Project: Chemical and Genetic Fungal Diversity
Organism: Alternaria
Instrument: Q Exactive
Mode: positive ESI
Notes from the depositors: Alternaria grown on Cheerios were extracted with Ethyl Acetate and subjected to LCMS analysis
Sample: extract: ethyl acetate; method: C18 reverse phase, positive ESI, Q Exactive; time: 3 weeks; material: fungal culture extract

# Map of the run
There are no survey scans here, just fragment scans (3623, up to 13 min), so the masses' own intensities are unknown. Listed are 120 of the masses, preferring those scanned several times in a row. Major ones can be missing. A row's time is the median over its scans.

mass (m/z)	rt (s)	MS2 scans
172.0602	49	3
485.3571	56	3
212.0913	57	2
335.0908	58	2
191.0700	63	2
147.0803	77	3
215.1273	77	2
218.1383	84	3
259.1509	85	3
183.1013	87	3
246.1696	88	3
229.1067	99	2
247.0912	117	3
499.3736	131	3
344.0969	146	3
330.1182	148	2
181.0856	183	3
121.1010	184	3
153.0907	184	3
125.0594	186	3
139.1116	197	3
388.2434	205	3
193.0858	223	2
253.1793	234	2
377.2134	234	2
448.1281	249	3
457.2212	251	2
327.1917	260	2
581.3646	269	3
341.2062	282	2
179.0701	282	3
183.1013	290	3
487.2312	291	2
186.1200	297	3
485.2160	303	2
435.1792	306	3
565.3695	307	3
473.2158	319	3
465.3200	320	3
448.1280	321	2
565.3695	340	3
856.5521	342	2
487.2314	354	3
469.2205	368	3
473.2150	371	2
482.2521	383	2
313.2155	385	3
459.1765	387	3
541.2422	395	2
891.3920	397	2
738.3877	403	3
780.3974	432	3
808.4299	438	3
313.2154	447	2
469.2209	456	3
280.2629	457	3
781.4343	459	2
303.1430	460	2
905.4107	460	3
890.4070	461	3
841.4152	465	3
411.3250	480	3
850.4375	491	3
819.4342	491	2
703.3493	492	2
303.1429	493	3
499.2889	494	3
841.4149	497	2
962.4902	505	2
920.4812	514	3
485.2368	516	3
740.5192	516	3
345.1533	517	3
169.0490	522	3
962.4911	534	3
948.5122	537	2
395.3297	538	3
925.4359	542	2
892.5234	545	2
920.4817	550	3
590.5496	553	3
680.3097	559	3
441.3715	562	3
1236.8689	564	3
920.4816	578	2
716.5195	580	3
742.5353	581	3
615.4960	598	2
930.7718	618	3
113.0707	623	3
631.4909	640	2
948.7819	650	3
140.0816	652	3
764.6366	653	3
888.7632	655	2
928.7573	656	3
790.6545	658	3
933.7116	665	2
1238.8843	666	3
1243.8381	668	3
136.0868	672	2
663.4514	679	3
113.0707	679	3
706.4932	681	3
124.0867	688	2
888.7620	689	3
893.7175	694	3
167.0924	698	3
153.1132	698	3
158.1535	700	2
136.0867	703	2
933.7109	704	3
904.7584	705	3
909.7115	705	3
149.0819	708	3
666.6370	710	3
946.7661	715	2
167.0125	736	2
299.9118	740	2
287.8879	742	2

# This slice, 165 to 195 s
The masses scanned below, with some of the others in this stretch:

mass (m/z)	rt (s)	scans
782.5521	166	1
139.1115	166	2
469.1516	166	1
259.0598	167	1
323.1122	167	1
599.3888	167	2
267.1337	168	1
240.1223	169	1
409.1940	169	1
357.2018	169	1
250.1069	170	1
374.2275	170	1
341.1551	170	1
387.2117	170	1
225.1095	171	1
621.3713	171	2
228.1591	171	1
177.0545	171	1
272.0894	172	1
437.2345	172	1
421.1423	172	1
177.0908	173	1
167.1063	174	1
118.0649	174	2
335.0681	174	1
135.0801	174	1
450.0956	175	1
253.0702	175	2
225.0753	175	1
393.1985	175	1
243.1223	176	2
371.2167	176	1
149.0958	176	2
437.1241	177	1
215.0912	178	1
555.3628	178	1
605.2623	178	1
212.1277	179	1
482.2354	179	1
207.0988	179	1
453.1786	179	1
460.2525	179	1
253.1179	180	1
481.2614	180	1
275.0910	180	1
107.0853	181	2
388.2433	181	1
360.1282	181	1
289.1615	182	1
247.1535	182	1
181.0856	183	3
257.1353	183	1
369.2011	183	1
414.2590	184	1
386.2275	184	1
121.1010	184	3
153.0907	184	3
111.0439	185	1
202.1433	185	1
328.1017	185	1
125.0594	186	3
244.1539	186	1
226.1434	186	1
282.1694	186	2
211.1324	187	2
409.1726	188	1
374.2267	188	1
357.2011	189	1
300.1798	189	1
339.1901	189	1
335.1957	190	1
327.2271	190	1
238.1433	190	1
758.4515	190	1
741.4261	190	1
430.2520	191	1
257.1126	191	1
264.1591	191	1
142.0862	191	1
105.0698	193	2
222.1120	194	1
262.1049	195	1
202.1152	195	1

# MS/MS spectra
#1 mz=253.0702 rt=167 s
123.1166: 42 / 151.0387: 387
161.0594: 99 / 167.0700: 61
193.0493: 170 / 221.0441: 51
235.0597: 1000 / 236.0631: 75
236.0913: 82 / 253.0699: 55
Ion C12H13O6+, likely [M+H]+ of C12H12O6; structure open.
Peak assignments:
- 151.0387 = C8H7O3+
- 161.0594 = C10H9O2+
- 167.0700 = C9H11O3+
- 193.0493 = C10H9O4+
- 221.0441 = C11H9O5+
- 235.0597 = C12H11O5+
- 253.0699 = C12H13O6+ precursor
Structure candidates for C12H12O6 [M+H]+, most likely first:
- Cc1cc(O)cc2c1C(=O)CC(O)(CC(=O)O)O2 (in silico) 10%
- 5-(2,4-dihydroxy-6-methylphenyl)-3,5-dioxopentanoic acid, Cc1cc(O)cc(O)c1C(=O)CC(=O)CC(=O)O 6%
- CC1(O)CC(=O)c2c(CC(=O)O)cc(O)cc2O1 (in silico) 6%
- other 78%

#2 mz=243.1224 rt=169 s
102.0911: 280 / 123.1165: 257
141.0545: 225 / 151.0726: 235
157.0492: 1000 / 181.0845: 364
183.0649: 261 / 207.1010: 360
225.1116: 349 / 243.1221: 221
Ion C12H19O5+, likely [M+H]+ of C12H18O5; structure open.
Peak assignments:
- 123.1165 = C9H15+
- 141.0545 = C7H9O3+
- 157.0492 = C7H9O4+
- 183.0649 = C9H11O4+
- 207.1010 = C12H15O3+
- 225.1116 = C12H17O4+
- 243.1221 = C12H19O5+ precursor

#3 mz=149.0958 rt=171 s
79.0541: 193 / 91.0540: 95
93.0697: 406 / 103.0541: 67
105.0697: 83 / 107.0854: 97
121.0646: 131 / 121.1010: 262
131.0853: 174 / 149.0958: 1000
Composition C10H13O+; not identified further.
Peak assignments:
- 79.0541 = C6H7+
- 91.0540 = C7H7+
- 93.0697 = C7H9+
- 103.0541 = C8H7+
- 105.0697 = C8H9+
- 107.0854 = C8H11+
- 121.0646 = C8H9O+
- 121.1010 = C9H13+
- 131.0853 = C10H11+
- 149.0958 = C10H13O+ precursor

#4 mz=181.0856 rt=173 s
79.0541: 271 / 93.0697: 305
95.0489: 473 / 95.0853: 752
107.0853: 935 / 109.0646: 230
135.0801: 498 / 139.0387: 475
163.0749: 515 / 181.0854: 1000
Composition C10H13O3+; not identified further.
Peak assignments:
- 79.0541 = C6H7+
- 93.0697 = C7H9+
- 95.0489 = C6H7O+
- 95.0853 = C7H11+
- 107.0853 = C8H11+
- 109.0646 = C7H9O+
- 135.0801 = C9H11O+
- 139.0387 = C7H7O3+
- 163.0749 = C10H11O2+
- 181.0854 = C10H13O3+ precursor

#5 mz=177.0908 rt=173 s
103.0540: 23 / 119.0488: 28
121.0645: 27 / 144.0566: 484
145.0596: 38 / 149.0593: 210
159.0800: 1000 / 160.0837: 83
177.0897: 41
Composition C11H13O2+; not identified further.
Peak assignments:
- 144.0566 = C10H8O+•
- 149.0593 = C9H9O2+
- 159.0800 = C11H11O+
- 177.0897 = C11H13O2+ precursor

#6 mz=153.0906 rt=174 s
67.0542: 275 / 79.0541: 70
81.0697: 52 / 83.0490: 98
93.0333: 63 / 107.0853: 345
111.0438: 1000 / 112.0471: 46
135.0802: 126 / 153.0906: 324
Composition C9H13O2+; not identified further.
Peak assignments:
- 67.0542 = C5H7+
- 79.0541 = C6H7+
- 81.0697 = C6H9+
- 83.0490 = C5H7O+
- 93.0333 = C6H5O+
- 107.0853 = C8H11+
- 111.0438 = C6H7O2+
- 135.0802 = C9H11O+
- 153.0906 = C9H13O2+ precursor

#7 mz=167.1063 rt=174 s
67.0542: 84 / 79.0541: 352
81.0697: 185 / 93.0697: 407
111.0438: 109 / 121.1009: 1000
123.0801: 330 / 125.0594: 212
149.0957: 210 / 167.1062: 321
Composition C10H15O2+; not identified further.
Peak assignments:
- 67.0542 = C5H7+
- 79.0541 = C6H7+
- 81.0697 = C6H9+
- 93.0697 = C7H9+
- 111.0438 = C6H7O2+
- 121.1009 = C9H13+
- 123.0801 = C8H11O+
- 125.0594 = C7H9O2+
- 149.0957 = C10H13O+
- 167.1062 = C10H15O2+ precursor

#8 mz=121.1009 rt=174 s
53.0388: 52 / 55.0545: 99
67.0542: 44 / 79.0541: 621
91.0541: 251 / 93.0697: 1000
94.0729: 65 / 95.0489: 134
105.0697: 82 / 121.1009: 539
Composition C9H13+; not identified further.
Peak assignments:
- 53.0388 = C4H5+
- 55.0545 = C4H7+
- 67.0542 = C5H7+
- 79.0541 = C6H7+
- 91.0541 = C7H7+
- 93.0697 = C7H9+
- 105.0697 = C8H9+
- 121.1009 = C9H13+ precursor

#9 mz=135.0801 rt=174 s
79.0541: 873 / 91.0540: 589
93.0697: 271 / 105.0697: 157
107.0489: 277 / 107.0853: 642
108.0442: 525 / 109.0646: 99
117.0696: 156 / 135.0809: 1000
Composition C9H11O+; not identified further.
Peak assignments:
- 79.0541 = C6H7+
- 91.0540 = C7H7+
- 93.0697 = C7H9+
- 105.0697 = C8H9+
- 107.0489 = C7H7O+
- 107.0853 = C8H11+
- 109.0646 = C7H9O+
- 117.0696 = C9H9+
- 135.0809 = C9H11O+ precursor

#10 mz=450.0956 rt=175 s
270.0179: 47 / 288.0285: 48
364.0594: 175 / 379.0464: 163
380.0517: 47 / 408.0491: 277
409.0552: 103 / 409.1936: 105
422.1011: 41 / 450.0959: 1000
Level 4: C19H19N3O8S | [M+H]+.
Peak assignments:
- 364.0594 = C15H14N3O6S+
- 408.0491 = C16H14N3O8S+
- 422.1011 = C18H20N3O7S+
- 450.0959 = C19H20N3O8S+ precursor

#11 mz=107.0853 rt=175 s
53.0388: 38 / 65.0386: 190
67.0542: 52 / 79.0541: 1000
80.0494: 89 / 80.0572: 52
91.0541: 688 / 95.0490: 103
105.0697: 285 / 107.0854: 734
Composition C8H11+; not identified further.
Peak assignments:
- 65.0386 = C5H5+
- 67.0542 = C5H7+
- 79.0541 = C6H7+
- 91.0541 = C7H7+
- 107.0854 = C8H11+ precursor

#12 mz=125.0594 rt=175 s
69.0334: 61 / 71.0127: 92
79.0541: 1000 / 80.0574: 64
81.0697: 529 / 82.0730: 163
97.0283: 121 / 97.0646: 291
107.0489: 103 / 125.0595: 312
Composition C7H9O2+; not identified further.
Peak assignments:
- 69.0334 = C4H5O+
- 71.0127 = C3H3O2+
- 79.0541 = C6H7+
- 81.0697 = C6H9+
- 97.0283 = C5H5O2+
- 97.0646 = C6H9O+
- 107.0489 = C7H7O+
- 125.0595 = C7H9O2+ precursor

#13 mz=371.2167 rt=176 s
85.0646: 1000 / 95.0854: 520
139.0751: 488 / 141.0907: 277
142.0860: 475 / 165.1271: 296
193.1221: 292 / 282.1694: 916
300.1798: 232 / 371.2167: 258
Ion formula probably C18H31N2O6+. Another ion of the same compound would help confirm this.
Peak assignments:
- 85.0646 = C5H9O+
- 95.0854 = C7H11+
- 139.0751 = C8H11O2+
- 141.0907 = C8H13O2+
- 142.0860 = C7H12NO2+
- 165.1271 = C11H17O+
- 193.1221 = C12H17O2+
- 282.1694 = C15H24NO4+
- 300.1798 = C15H26NO5+
- 371.2167 = C18H31N2O6+ precursor

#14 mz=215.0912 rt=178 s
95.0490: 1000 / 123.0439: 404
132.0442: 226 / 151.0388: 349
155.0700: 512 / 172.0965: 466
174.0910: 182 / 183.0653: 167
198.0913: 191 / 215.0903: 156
Ion C10H15O5+, likely [M+H]+ of C10H14O5; structure open.
Peak assignments:
- 95.0490 = C6H7O+
- 123.0439 = C7H7O2+
- 151.0388 = C8H7O3+
- 155.0700 = C8H11O3+
- 183.0653 = C9H11O4+
- 215.0903 = C10H15O5+ precursor

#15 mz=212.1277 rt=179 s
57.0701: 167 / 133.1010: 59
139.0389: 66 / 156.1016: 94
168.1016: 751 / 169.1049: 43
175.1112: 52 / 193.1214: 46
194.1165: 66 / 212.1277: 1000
Composition C11H18NO3+; not identified further.
Peak assignments:
- 57.0701 = C4H9+
- 133.1010 = C10H13+
- 139.0389 = C7H7O3+
- 156.1016 = C8H14NO2+
- 168.1016 = C9H14NO2+
- 194.1165 = C11H16NO2+
- 212.1277 = C11H18NO3+ precursor

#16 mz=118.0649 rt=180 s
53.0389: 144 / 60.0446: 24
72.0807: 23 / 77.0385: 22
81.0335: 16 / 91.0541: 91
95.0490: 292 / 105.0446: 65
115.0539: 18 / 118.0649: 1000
Ion formula probably C8H8N+.

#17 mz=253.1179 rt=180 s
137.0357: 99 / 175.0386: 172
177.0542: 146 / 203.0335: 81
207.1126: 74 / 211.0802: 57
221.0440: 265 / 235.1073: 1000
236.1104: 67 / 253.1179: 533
Ion C12H17N2O4+, likely [M+H]+ of C12H16N2O4; structure open.
Peak assignments:
- 175.0386 = C10H7O3+
- 177.0542 = C10H9O3+
- 207.1126 = C11H15N2O2+
- 235.1073 = C12H15N2O3+
- 253.1179 = C12H17N2O4+ precursor
Structure candidates for C12H16N2O4 [M+H]+, most likely first:
- 3-ethyl-2,5-pyrazinedipropanoic acid, CCc1nc(CCC(=O)O)cnc1CCC(=O)O 18%
- other 82%

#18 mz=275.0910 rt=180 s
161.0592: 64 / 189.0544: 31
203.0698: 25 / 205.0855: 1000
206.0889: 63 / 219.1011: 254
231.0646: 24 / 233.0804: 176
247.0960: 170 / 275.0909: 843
Composition C15H15O5+; not identified further.
Peak assignments:
- 161.0592 = C10H9O2+
- 205.0855 = C12H13O3+
- 219.1011 = C13H15O3+
- 233.0804 = C13H13O4+
- 247.0960 = C14H15O4+
- 275.0909 = C15H15O5+ precursor

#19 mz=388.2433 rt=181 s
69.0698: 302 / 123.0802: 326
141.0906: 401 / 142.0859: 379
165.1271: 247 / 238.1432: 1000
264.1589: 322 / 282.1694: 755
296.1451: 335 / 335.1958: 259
Ion C18H34N3O6+, likely [M+NH4]+ of C18H30N2O6; structure open.
Peak assignments:
- 69.0698 = C5H9+
- 123.0802 = C8H11O+
- 141.0906 = C8H13O2+
- 142.0859 = C7H12NO2+
- 165.1271 = C11H17O+
- 238.1432 = C13H20NO3+
- 264.1589 = C15H22NO3+
- 282.1694 = C15H24NO4+
- 335.1958 = C18H27N2O4+

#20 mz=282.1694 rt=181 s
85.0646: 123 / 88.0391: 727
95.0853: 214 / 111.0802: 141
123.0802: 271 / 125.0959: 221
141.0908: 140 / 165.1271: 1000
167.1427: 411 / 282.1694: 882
Composition C15H24NO4+; not identified further. Class: Carboxylic acids and derivatives.
Peak assignments:
- 85.0646 = C5H9O+
- 88.0391 = C3H6NO2+
- 95.0853 = C7H11+
- 111.0802 = C7H11O+
- 123.0802 = C8H11O+
- 125.0959 = C8H13O+
- 141.0908 = C8H13O2+
- 165.1271 = C11H17O+
- 167.1427 = C11H19O+
- 282.1694 = C15H24NO4+ precursor

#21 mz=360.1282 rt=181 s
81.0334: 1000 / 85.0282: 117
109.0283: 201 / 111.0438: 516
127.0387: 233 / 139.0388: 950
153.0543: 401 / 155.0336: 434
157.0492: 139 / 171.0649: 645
Ion C15H22NO9+, likely [M+NH4]+ of C15H18O9; structure open.
Peak assignments:
- 81.0334 = C5H5O+
- 85.0282 = C4H5O2+
- 109.0283 = C6H5O2+
- 111.0438 = C6H7O2+
- 127.0387 = C6H7O3+
- 139.0388 = C7H7O3+
- 153.0543 = C8H9O3+
- 155.0336 = C7H7O4+
- 157.0492 = C7H9O4+
- 171.0649 = C8H11O4+

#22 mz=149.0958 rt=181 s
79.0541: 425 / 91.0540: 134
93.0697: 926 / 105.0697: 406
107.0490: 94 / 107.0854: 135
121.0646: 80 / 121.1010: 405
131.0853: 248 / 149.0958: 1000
Composition C10H13O+; not identified further.
Peak assignments:
- 79.0541 = C6H7+
- 91.0540 = C7H7+
- 93.0697 = C7H9+
- 105.0697 = C8H9+
- 107.0490 = C7H7O+
- 107.0854 = C8H11+
- 121.0646 = C8H9O+
- 121.1010 = C9H13+
- 131.0853 = C10H11+
- 149.0958 = C10H13O+ precursor

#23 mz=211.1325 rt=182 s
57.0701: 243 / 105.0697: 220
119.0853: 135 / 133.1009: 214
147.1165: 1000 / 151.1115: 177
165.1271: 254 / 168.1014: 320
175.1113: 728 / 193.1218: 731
Composition C12H19O3+; not identified further.
Peak assignments:
- 57.0701 = C4H9+
- 105.0697 = C8H9+
- 119.0853 = C9H11+
- 133.1009 = C10H13+
- 147.1165 = C11H15+
- 151.1115 = C10H15O+
- 165.1271 = C11H17O+
- 175.1113 = C12H15O+
- 193.1218 = C12H17O2+

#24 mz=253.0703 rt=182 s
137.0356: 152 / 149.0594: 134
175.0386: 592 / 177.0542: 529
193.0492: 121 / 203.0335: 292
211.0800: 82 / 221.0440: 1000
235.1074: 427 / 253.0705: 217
Ion C12H13O6+, likely [M+H]+ of C12H12O6; structure open.
Peak assignments:
- 149.0594 = C9H9O2+
- 175.0386 = C10H7O3+
- 177.0542 = C10H9O3+
- 193.0492 = C10H9O4+
- 203.0335 = C11H7O4+
- 221.0440 = C11H9O5+
- 253.0705 = C12H13O6+ precursor

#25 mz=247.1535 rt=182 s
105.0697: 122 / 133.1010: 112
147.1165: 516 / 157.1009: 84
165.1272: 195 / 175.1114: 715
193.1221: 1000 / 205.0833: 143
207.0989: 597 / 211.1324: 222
Ion C12H23O5+, likely [M+H]+ of C12H22O5; structure open.
Peak assignments:
- 105.0697 = C8H9+
- 133.1010 = C10H13+
- 147.1165 = C11H15+
- 157.1009 = C12H13+
- 165.1272 = C11H17O+
- 175.1114 = C12H15O+
- 193.1221 = C12H17O2+
- 211.1324 = C12H19O3+
Structure candidates for C12H22O5 [M+H]+, most likely first:
- 6-hydroxydodecanedioic acid, O=C(O)CCCCCC(O)CCCCC(=O)O 12%
- 5-hydroxydodecanedioic acid, O=C(O)CCCCCCC(O)CCCC(=O)O 7%
- other 81%

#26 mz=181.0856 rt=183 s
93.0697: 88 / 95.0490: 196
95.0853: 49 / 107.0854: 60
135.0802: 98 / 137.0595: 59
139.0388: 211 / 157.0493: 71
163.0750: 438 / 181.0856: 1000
Ion C10H13O3+, likely [M+H]+ of C10H12O3; structure open.
Peak assignments:
- 93.0697 = C7H9+
- 95.0490 = C6H7O+
- 95.0853 = C7H11+
- 107.0854 = C8H11+
- 135.0802 = C9H11O+
- 137.0595 = C8H9O2+
- 139.0388 = C7H7O3+
- 163.0750 = C10H11O2+
- 181.0856 = C10H13O3+ precursor

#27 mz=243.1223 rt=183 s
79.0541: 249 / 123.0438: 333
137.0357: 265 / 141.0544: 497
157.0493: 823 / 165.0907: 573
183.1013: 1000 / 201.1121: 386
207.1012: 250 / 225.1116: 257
Ion C12H19O5+, likely [M+H]+ of C12H18O5; structure open.
Peak assignments:
- 79.0541 = C6H7+
- 123.0438 = C7H7O2+
- 141.0544 = C7H9O3+
- 157.0493 = C7H9O4+
- 165.0907 = C10H13O2+
- 183.1013 = C10H15O3+
- 201.1121 = C10H17O4+
- 207.1012 = C12H15O3+
- 225.1116 = C12H17O4+

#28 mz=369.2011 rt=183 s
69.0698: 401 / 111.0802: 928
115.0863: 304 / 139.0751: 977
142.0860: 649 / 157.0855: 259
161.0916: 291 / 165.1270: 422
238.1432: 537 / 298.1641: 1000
Composition C18H29N2O6+; not identified further.
Peak assignments:
- 69.0698 = C5H9+
- 111.0802 = C7H11O+
- 115.0863 = C5H11N2O+
- 139.0751 = C8H11O2+
- 142.0860 = C7H12NO2+
- 157.0855 = C8H13O3+
- 161.0916 = C6H13N2O3+
- 165.1270 = C11H17O+
- 238.1432 = C13H20NO3+
- 298.1641 = C15H24NO5+

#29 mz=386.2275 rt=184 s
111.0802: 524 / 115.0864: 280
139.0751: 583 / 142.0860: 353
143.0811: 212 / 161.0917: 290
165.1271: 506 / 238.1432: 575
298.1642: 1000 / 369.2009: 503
Composition C18H32N3O6+; not identified further.
Peak assignments:
- 111.0802 = C7H11O+
- 115.0864 = C5H11N2O+
- 139.0751 = C8H11O2+
- 142.0860 = C7H12NO2+
- 143.0811 = C6H11N2O2+
- 161.0917 = C6H13N2O3+
- 165.1271 = C11H17O+
- 238.1432 = C13H20NO3+
- 298.1642 = C15H24NO5+
- 369.2009 = C18H29N2O6+

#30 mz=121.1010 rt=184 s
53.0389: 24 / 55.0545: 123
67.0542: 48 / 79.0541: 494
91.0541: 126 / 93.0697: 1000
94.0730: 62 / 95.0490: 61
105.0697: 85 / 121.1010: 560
Composition C9H13+; not identified further.
Peak assignments:
- 55.0545 = C4H7+
- 67.0542 = C5H7+
- 79.0541 = C6H7+
- 91.0541 = C7H7+
- 93.0697 = C7H9+
- 105.0697 = C8H9+
- 121.1010 = C9H13+ precursor

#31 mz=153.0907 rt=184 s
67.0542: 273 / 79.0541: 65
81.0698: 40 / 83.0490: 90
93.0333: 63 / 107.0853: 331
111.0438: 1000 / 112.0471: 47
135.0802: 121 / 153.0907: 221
Composition C9H13O2+; not identified further.
Peak assignments:
- 67.0542 = C5H7+
- 79.0541 = C6H7+
- 83.0490 = C5H7O+
- 93.0333 = C6H5O+
- 107.0853 = C8H11+
- 111.0438 = C6H7O2+
- 135.0802 = C9H11O+
- 153.0907 = C9H13O2+ precursor

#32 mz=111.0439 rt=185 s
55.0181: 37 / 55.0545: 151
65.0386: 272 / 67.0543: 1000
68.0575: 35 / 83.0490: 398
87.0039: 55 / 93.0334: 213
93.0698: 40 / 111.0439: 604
Composition C6H7O2+; not identified further.
Peak assignments:
- 55.0545 = C4H7+
- 65.0386 = C5H5+
- 67.0543 = C5H7+
- 83.0490 = C5H7O+
- 93.0334 = C6H5O+
- 111.0439 = C6H7O2+ precursor

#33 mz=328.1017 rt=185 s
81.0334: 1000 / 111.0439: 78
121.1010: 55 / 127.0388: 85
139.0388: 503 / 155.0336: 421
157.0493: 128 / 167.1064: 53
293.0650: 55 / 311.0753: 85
Composition C14H18NO8+; not identified further.
Peak assignments:
- 81.0334 = C5H5O+
- 111.0439 = C6H7O2+
- 121.1010 = C9H13+
- 127.0388 = C6H7O3+
- 139.0388 = C7H7O3+
- 155.0336 = C7H7O4+
- 157.0493 = C7H9O4+
- 167.1064 = C10H15O2+
- 293.0650 = C14H13O7+
- 311.0753 = C14H15O8+

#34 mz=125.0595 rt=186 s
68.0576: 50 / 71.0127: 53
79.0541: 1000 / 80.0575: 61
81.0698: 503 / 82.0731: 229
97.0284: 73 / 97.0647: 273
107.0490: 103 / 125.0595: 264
Composition C7H9O2+; not identified further.
Peak assignments:
- 71.0127 = C3H3O2+
- 79.0541 = C6H7+
- 81.0698 = C6H9+
- 97.0284 = C5H5O2+
- 97.0647 = C6H9O+
- 107.0490 = C7H7O+
- 125.0595 = C7H9O2+ precursor

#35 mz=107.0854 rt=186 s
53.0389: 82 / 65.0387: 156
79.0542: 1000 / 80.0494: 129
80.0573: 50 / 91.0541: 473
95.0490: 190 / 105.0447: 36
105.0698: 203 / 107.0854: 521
Composition C8H11+; not identified further.
Peak assignments:
- 53.0389 = C4H5+
- 65.0387 = C5H5+
- 79.0542 = C6H7+
- 91.0541 = C7H7+
- 107.0854 = C8H11+ precursor
Structure candidates for C8H12O [M+H-H2O]+, most likely first:
- 2,5-dimethylcyclohexa-2,4-dien-1-ol, CC1=CC=C(C)C(O)C1 7%
- 1,5-dimethylcyclohexa-2,4-dien-1-ol, CC1=CC=CC(C)(O)C1 6%
- 1,4-dimethylcyclohexa-2,4-dien-1-ol, CC1=CCC(C)(O)C=C1 5%
- other 82%

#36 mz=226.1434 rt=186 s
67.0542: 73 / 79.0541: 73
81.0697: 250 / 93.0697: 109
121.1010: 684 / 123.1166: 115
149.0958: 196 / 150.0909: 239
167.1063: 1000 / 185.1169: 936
Composition C12H20NO3+; not identified further.
Peak assignments:
- 67.0542 = C5H7+
- 79.0541 = C6H7+
- 81.0697 = C6H9+
- 93.0697 = C7H9+
- 121.1010 = C9H13+
- 123.1166 = C9H15+
- 149.0958 = C10H13O+
- 150.0909 = C9H12NO+
- 167.1063 = C10H15O2+
- 185.1169 = C10H17O3+

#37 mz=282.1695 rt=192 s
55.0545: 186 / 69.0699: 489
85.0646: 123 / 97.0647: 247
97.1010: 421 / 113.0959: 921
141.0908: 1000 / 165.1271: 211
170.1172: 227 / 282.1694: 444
Composition C15H24NO4+; not identified further.
Peak assignments:
- 55.0545 = C4H7+
- 69.0699 = C5H9+
- 85.0646 = C5H9O+
- 97.0647 = C6H9O+
- 97.1010 = C7H13+
- 113.0959 = C7H13O+
- 141.0908 = C8H13O2+
- 165.1271 = C11H17O+
- 170.1172 = C9H16NO2+
- 282.1694 = C15H24NO4+ precursor

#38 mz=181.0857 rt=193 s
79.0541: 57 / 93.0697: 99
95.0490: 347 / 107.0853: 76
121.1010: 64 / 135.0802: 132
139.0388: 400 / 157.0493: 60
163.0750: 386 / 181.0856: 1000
Composition C10H13O3+; not identified further.
Peak assignments:
- 79.0541 = C6H7+
- 93.0697 = C7H9+
- 95.0490 = C6H7O+
- 107.0853 = C8H11+
- 135.0802 = C9H11O+
- 139.0388 = C7H7O3+
- 163.0750 = C10H11O2+
- 181.0856 = C10H13O3+ precursor

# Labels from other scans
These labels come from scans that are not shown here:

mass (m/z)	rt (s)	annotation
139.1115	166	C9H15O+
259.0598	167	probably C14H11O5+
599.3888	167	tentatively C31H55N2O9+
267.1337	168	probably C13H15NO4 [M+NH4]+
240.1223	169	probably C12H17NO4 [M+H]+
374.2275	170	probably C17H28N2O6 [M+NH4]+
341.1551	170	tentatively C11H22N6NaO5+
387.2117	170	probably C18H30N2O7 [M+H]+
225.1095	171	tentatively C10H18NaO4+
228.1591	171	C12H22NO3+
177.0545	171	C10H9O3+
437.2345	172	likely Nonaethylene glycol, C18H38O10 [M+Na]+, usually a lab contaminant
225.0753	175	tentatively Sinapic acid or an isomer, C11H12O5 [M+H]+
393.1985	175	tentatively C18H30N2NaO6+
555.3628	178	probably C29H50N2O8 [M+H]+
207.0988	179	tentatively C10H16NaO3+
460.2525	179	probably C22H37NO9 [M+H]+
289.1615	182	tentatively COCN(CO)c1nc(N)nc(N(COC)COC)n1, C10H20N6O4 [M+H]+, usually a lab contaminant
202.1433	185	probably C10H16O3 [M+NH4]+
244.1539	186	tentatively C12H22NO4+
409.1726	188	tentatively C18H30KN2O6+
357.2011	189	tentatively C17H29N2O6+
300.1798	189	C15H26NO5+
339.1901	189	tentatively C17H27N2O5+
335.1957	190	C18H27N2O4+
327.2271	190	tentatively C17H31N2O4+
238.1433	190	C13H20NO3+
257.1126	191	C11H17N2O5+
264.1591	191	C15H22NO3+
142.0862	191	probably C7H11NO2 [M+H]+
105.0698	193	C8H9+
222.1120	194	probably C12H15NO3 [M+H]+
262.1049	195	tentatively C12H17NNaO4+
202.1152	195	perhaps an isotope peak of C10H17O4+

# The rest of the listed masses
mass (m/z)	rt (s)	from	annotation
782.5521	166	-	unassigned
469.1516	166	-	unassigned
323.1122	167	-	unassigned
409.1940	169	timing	probably [M+Na]+ of the molecule that gives 387.2117 (C18H30N2O7)
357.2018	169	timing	probably [M+H]+ of the molecule that gives 374.2275 (C17H28N2O6)
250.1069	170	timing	probably [M+H]+ of the molecule that gives 267.1337 (C13H15NO4)
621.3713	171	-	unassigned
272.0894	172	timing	probably [M+Na]+ of the molecule that gives 267.1337 (C13H15NO4)
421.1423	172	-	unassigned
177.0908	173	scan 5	C11H13O2+
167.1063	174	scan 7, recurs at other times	C10H15O2+ (perhaps background, or a peak's tail)
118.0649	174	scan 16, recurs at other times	tentatively C8H8N+ (perhaps background, or a peak's tail)
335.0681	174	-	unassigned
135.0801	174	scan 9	C9H11O+
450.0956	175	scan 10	probably C19H19N3O8S [M+H]+
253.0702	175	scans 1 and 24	probably C12H12O6 [M+H]+
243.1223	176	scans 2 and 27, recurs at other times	probably C12H18O5 [M+H]+ (perhaps background, or a peak's tail)
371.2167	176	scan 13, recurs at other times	tentatively C18H31N2O6+ (perhaps background, or a peak's tail)
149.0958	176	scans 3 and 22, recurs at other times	C10H13O+ (perhaps background, or a peak's tail)
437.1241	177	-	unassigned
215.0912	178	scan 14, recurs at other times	probably C10H14O5 [M+H]+ (perhaps background, or a peak's tail)
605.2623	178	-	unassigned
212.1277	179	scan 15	C11H18NO3+
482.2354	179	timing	probably [M+Na]+ of the molecule that gives 460.2525 (C22H37NO9)
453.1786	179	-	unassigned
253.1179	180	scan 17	probably C12H16N2O4 [M+H]+
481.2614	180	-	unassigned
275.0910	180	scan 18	C15H15O5+
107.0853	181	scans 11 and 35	C8H11+
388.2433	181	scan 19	probably C18H30N2O6 [M+NH4]+
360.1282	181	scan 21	probably C15H18O9 [M+NH4]+
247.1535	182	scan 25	probably C12H22O5 [M+H]+
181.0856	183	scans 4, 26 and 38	probably C10H12O3 [M+H]+
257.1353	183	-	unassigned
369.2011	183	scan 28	C18H29N2O6+
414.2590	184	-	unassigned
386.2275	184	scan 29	C18H32N3O6+
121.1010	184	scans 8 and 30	C9H13+
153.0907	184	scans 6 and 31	C9H13O2+
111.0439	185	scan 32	C6H7O2+
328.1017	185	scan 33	C14H18NO8+
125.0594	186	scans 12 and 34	C7H9O2+
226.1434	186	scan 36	C12H20NO3+
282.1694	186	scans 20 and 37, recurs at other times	C15H24NO4+ (perhaps background, or a peak's tail)
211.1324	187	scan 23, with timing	probably [M+H-2H2O]+ of the molecule that gives 247.1535 (C12H22O5)
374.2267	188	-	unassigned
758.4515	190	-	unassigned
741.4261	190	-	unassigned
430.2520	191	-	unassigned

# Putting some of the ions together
- At 168 s, 3 masses probably come from one molecule, C13H15NO4: 267.1337 [M+NH4]+, 250.1069 [M+H]+ and 272.0894 [M+Na]+.
- At 170 s, 2 masses probably come from one molecule, C17H28N2O6: 374.2275 [M+NH4]+ and 357.2018 [M+H]+.
- At 170 s, 2 masses probably come from one molecule, C18H30N2O7: 387.2117 [M+H]+ and 409.1940 [M+Na]+.
- At 179 s, 2 masses probably come from one molecule, C22H37NO9: 460.2525 [M+H]+ and 482.2354 [M+Na]+.
- At 182 s, 2 masses probably come from one molecule, C12H22O5: 247.1535 [M+H]+ and 211.1324 [M+H-2H2O]+.